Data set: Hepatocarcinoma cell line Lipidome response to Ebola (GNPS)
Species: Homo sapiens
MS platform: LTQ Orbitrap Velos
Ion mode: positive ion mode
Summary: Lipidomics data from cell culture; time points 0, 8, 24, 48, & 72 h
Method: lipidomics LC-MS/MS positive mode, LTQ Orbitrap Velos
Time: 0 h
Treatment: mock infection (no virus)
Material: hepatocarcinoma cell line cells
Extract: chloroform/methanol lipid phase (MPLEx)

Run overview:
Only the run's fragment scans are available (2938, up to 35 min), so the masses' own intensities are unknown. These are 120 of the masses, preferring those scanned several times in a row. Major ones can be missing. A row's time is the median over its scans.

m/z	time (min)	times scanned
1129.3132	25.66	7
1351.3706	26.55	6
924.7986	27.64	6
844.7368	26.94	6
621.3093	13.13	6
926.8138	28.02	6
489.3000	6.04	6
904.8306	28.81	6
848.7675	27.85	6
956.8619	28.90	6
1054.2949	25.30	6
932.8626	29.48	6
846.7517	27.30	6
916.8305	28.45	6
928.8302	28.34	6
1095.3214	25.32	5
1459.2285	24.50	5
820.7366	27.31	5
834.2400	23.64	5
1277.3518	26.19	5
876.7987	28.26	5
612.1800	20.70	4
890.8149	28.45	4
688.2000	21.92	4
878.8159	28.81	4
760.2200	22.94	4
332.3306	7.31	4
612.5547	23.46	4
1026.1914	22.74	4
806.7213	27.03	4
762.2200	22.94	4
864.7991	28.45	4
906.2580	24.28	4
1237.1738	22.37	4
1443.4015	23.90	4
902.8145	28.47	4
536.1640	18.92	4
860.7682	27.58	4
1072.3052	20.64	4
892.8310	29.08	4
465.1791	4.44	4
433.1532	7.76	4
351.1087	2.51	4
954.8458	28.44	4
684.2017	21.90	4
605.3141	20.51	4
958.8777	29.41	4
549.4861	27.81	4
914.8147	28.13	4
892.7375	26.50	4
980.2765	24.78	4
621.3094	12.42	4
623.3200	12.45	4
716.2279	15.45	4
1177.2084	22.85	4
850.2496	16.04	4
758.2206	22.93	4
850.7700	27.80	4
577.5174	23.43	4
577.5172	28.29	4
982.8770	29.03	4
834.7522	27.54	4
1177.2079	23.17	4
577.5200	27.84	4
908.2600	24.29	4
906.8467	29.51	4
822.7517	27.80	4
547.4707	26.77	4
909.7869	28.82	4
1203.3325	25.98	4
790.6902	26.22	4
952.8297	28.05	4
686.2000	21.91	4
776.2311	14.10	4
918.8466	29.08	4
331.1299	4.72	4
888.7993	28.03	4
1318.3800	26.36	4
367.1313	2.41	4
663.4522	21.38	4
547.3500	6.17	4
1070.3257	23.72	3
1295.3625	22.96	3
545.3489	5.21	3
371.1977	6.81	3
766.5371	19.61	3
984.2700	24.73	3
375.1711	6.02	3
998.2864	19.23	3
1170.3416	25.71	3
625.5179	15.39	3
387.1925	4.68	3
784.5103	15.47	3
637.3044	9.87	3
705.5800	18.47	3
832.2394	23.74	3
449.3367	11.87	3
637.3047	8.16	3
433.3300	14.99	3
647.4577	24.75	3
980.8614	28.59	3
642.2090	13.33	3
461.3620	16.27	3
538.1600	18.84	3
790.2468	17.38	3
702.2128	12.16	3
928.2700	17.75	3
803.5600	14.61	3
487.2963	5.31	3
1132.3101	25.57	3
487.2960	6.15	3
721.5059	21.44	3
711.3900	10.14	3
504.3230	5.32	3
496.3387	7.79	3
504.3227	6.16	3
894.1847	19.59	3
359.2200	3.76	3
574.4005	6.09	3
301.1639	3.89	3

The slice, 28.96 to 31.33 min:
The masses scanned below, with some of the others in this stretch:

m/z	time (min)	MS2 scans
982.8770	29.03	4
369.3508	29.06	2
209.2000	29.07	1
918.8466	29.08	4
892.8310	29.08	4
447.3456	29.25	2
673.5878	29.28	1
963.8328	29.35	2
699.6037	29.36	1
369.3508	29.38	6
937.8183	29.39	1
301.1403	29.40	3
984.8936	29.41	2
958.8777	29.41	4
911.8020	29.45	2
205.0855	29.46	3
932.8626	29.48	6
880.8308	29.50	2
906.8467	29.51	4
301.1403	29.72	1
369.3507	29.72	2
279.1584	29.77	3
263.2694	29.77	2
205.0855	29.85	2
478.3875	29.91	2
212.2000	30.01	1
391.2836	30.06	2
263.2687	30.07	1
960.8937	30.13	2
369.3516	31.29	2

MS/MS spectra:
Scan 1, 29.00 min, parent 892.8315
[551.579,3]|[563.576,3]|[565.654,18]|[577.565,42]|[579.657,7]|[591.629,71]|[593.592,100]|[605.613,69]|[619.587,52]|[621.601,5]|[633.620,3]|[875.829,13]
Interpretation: Composition C56H110NO6+; not identified further. A better scan would help confirm this.

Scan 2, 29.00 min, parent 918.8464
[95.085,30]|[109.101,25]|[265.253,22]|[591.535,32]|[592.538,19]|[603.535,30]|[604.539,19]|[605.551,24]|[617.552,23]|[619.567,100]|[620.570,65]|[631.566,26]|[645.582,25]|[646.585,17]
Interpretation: Lipid: TG 55:2 (C58H108O6, [M+NH4]+).

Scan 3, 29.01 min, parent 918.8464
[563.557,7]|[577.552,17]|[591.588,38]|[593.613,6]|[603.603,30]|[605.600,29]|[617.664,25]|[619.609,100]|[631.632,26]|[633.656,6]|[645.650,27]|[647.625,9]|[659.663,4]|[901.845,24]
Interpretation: Best ion formula, uncertain: C58H112NO6+.

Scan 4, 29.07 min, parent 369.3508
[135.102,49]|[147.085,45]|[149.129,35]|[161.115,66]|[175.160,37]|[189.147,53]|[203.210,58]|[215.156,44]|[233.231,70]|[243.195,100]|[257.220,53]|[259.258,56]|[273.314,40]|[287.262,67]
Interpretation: Best ion formula, uncertain: C27H45+. A better scan would help confirm this. Much of the strong signal is not assigned to this ion.

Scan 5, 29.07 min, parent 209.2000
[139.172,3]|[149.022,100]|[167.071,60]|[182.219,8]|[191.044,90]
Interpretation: Likely siloxane background ion. A better scan would help confirm this. Confidence 0.83.

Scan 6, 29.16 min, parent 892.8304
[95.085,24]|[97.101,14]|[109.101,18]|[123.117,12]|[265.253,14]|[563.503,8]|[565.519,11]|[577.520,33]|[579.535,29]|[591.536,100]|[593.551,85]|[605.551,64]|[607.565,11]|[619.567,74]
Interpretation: Lipid: TG 53:1 (C56H106O6, [M+NH4]+).

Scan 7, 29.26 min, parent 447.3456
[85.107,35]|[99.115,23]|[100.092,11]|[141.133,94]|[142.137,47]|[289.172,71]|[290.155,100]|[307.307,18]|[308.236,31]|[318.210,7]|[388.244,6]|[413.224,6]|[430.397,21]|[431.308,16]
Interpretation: Best ion formula, uncertain: C28H47O4+. Much of the strong signal is not assigned to this ion.

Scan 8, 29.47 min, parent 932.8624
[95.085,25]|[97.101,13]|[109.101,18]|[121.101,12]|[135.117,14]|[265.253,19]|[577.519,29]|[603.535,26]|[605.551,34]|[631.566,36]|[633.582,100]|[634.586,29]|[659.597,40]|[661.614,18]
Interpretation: [M+NH4]+ of TG 56:2, C59H110O6 (rule-based lipid annotation). Sum composition; the individual chains are not resolved.

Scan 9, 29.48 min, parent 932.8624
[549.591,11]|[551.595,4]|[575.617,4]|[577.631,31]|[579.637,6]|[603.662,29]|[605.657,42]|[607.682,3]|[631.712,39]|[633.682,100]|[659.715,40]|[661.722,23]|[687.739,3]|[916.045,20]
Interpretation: Best ion formula, uncertain: C59H114NO6+.

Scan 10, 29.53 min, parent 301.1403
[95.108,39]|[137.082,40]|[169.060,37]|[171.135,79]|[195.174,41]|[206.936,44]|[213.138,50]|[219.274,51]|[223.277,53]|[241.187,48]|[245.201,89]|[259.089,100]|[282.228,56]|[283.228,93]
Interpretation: Best ion formula, uncertain: C16H22NaO4+. A better scan would help confirm this. Much of the strong signal is not assigned to this ion.

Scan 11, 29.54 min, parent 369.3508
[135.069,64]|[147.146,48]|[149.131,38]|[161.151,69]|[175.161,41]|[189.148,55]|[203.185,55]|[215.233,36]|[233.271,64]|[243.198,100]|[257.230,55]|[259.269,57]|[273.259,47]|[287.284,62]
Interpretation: Composition C27H45+; not identified further. A better scan would help confirm this. Much of the strong signal is not assigned to this ion.

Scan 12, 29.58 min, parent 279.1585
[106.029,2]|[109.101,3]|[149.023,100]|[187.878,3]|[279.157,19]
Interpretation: Ion C16H23O4+, likely [M+H]+ of C16H22O4; structure open. Confidence 0.86.
Chance of each structure for C16H22O4 [M+H]+:
Dibutyl phthalate, CCCCOC(=O)c1ccccc1C(=O)OCCCC 0.32
Octyl hydrogen phthalate, CCCCCCCCOC(=O)c1ccccc1C(=O)O 0.08
Diisobutyl phthalate, CC(C)COC(=O)c1ccccc1C(=O)OCC(C)C 0.07
other 0.53

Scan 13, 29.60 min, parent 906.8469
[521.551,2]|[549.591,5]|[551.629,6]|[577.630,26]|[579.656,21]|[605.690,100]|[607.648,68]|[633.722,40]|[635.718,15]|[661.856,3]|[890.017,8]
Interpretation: Best ion formula, uncertain: C57H112NO6+. A better scan would help confirm this.

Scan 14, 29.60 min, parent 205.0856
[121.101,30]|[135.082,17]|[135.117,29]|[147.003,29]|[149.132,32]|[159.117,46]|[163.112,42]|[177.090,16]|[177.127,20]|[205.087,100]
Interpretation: Mass differences fit CO to 177.090. Best ion formula, uncertain: C12H13O3+. A better scan would help confirm this.

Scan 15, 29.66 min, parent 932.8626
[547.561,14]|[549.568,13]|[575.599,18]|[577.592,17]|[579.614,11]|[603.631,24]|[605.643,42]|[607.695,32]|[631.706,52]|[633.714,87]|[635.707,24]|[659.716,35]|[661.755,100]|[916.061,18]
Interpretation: Best ion formula, uncertain: C59H114NO6+.

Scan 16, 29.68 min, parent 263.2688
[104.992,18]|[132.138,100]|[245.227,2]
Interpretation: Best ion formula, uncertain: C14H35N2O2+. Confidence 0.74.

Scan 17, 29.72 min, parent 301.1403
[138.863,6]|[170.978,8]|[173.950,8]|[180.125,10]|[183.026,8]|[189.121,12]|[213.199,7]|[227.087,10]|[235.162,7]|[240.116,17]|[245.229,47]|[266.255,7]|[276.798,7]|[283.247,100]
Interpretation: Best ion formula, uncertain: C16H22NaO4+. A better scan would help confirm this. Much of the strong signal is not assigned to this ion.

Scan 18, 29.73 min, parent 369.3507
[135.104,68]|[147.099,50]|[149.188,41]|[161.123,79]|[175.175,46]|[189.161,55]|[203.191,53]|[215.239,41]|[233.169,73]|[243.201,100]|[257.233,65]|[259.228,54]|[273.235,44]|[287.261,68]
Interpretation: Composition C27H45+; not identified further. A better scan would help confirm this. Much of the strong signal is not assigned to this ion.

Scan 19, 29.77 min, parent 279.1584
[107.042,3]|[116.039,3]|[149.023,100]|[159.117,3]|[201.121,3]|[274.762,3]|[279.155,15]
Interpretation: Ion C16H23O4+, likely [M+H]+ of C16H22O4; structure open. Confidence 0.84. Likely class: Benzene and substituted derivatives.
Chance of each structure for C16H22O4 [M+H]+:
Dibutyl phthalate, CCCCOC(=O)c1ccccc1C(=O)OCCCC 0.29
Diisobutyl phthalate, CC(C)COC(=O)c1ccccc1C(=O)OCC(C)C 0.08
Octyl hydrogen phthalate, CCCCCCCCOC(=O)c1ccccc1C(=O)O 0.07
other 0.56

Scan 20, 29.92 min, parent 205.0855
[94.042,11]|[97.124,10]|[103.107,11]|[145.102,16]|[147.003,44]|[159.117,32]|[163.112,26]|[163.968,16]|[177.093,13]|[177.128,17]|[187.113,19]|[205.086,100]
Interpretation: Best ion formula, uncertain: C12H13O3+. A better scan would help confirm this.

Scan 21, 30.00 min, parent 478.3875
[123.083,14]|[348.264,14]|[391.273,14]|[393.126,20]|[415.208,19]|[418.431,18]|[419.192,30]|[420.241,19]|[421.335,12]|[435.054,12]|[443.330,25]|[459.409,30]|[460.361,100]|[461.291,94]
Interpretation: Best ion formula, uncertain: C29H52NO4+. Much of the strong signal is not assigned to this ion.

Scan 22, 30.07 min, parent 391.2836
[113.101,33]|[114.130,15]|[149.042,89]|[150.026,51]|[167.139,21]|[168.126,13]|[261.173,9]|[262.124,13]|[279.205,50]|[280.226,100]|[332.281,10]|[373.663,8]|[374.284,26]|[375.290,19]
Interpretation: Best ion formula, uncertain: C24H39O4+. Much of the strong signal is not assigned to this ion.

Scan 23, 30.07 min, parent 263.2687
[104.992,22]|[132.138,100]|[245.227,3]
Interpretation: Best ion formula, uncertain: C14H35N2O2+. Confidence 0.74.

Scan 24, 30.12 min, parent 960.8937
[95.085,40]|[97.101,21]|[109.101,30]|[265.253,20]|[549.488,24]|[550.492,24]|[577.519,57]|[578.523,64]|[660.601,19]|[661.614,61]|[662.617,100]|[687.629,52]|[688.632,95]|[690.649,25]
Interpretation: triacylglycerol; TG 58:2; C61H114O6; [M+NH4]+.

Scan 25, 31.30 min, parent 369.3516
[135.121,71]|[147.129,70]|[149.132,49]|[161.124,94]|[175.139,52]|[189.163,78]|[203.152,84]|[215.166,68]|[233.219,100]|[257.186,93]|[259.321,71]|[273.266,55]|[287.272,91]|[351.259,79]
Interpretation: Composition C27H45+; not identified further. A better scan would help confirm this. Much of the strong signal is not assigned to this ion.

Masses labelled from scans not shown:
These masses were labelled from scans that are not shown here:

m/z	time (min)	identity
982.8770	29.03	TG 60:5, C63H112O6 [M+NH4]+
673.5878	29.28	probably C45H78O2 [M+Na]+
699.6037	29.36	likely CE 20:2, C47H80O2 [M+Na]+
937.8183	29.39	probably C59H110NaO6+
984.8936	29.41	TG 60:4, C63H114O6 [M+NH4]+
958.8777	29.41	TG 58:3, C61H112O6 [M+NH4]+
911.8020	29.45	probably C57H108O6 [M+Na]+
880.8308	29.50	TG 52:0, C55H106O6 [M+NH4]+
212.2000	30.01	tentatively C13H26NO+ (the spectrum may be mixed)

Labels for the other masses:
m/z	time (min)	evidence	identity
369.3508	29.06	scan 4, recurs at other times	tentatively C27H45+ (the spectrum may be mixed) (perhaps background, or a peak's tail)
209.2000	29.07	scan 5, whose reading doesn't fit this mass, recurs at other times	unknown (perhaps background, or a peak's tail)
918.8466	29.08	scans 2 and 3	TG 55:2, C58H108O6 [M+NH4]+
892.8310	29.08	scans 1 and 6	TG 53:1, C56H106O6 [M+NH4]+
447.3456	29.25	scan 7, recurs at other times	tentatively C28H47O4+ (the spectrum may be mixed) (perhaps background, or a peak's tail)
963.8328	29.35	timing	probably [M+Na]+ of the molecule that gives 958.8777 (TG 58:3)
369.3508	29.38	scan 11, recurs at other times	probably C27H45+ (the spectrum may be mixed) (perhaps background, or a peak's tail)
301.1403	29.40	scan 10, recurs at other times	tentatively C16H22NaO4+ (the spectrum may be mixed) (perhaps background, or a peak's tail)
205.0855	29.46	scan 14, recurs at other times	tentatively C12H13O3+ (perhaps background, or a peak's tail)
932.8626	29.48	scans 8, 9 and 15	TG 56:2, C59H110O6 [M+NH4]+
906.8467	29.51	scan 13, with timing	probably [M+NH4]+ of the molecule that gives 911.8020 (C57H108O6)
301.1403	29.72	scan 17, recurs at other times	tentatively C16H22NaO4+ (the spectrum may be mixed) (perhaps background, or a peak's tail)
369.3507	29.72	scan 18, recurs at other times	probably C27H45+ (the spectrum may be mixed) (perhaps background, or a peak's tail)
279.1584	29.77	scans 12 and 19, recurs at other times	probably C16H22O4 [M+H]+ (perhaps background, or a peak's tail)
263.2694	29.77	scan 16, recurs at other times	tentatively C14H35N2O2+ (perhaps background, or a peak's tail)
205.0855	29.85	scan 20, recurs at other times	tentatively C12H13O3+ (perhaps background, or a peak's tail)
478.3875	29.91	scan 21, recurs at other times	tentatively C29H52NO4+ (the spectrum may be mixed) (perhaps background, or a peak's tail)
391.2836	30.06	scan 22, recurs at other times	tentatively C24H39O4+ (the spectrum may be mixed) (perhaps background, or a peak's tail)
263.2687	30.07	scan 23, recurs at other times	tentatively C14H35N2O2+ (perhaps background, or a peak's tail)
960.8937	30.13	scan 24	TG 58:2, C61H114O6 [M+NH4]+
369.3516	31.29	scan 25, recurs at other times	probably C27H45+ (the spectrum may be mixed) (perhaps background, or a peak's tail)

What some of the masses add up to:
- At 29.41 min, 2 masses probably come from one molecule, TG 58:3 (C61H112O6): 958.8777 [M+NH4]+ and 963.8328 [M+Na]+.
- At 29.45 min, 2 masses probably come from one molecule, C57H108O6: 911.8020 [M+Na]+ and 906.8467 [M+NH4]+.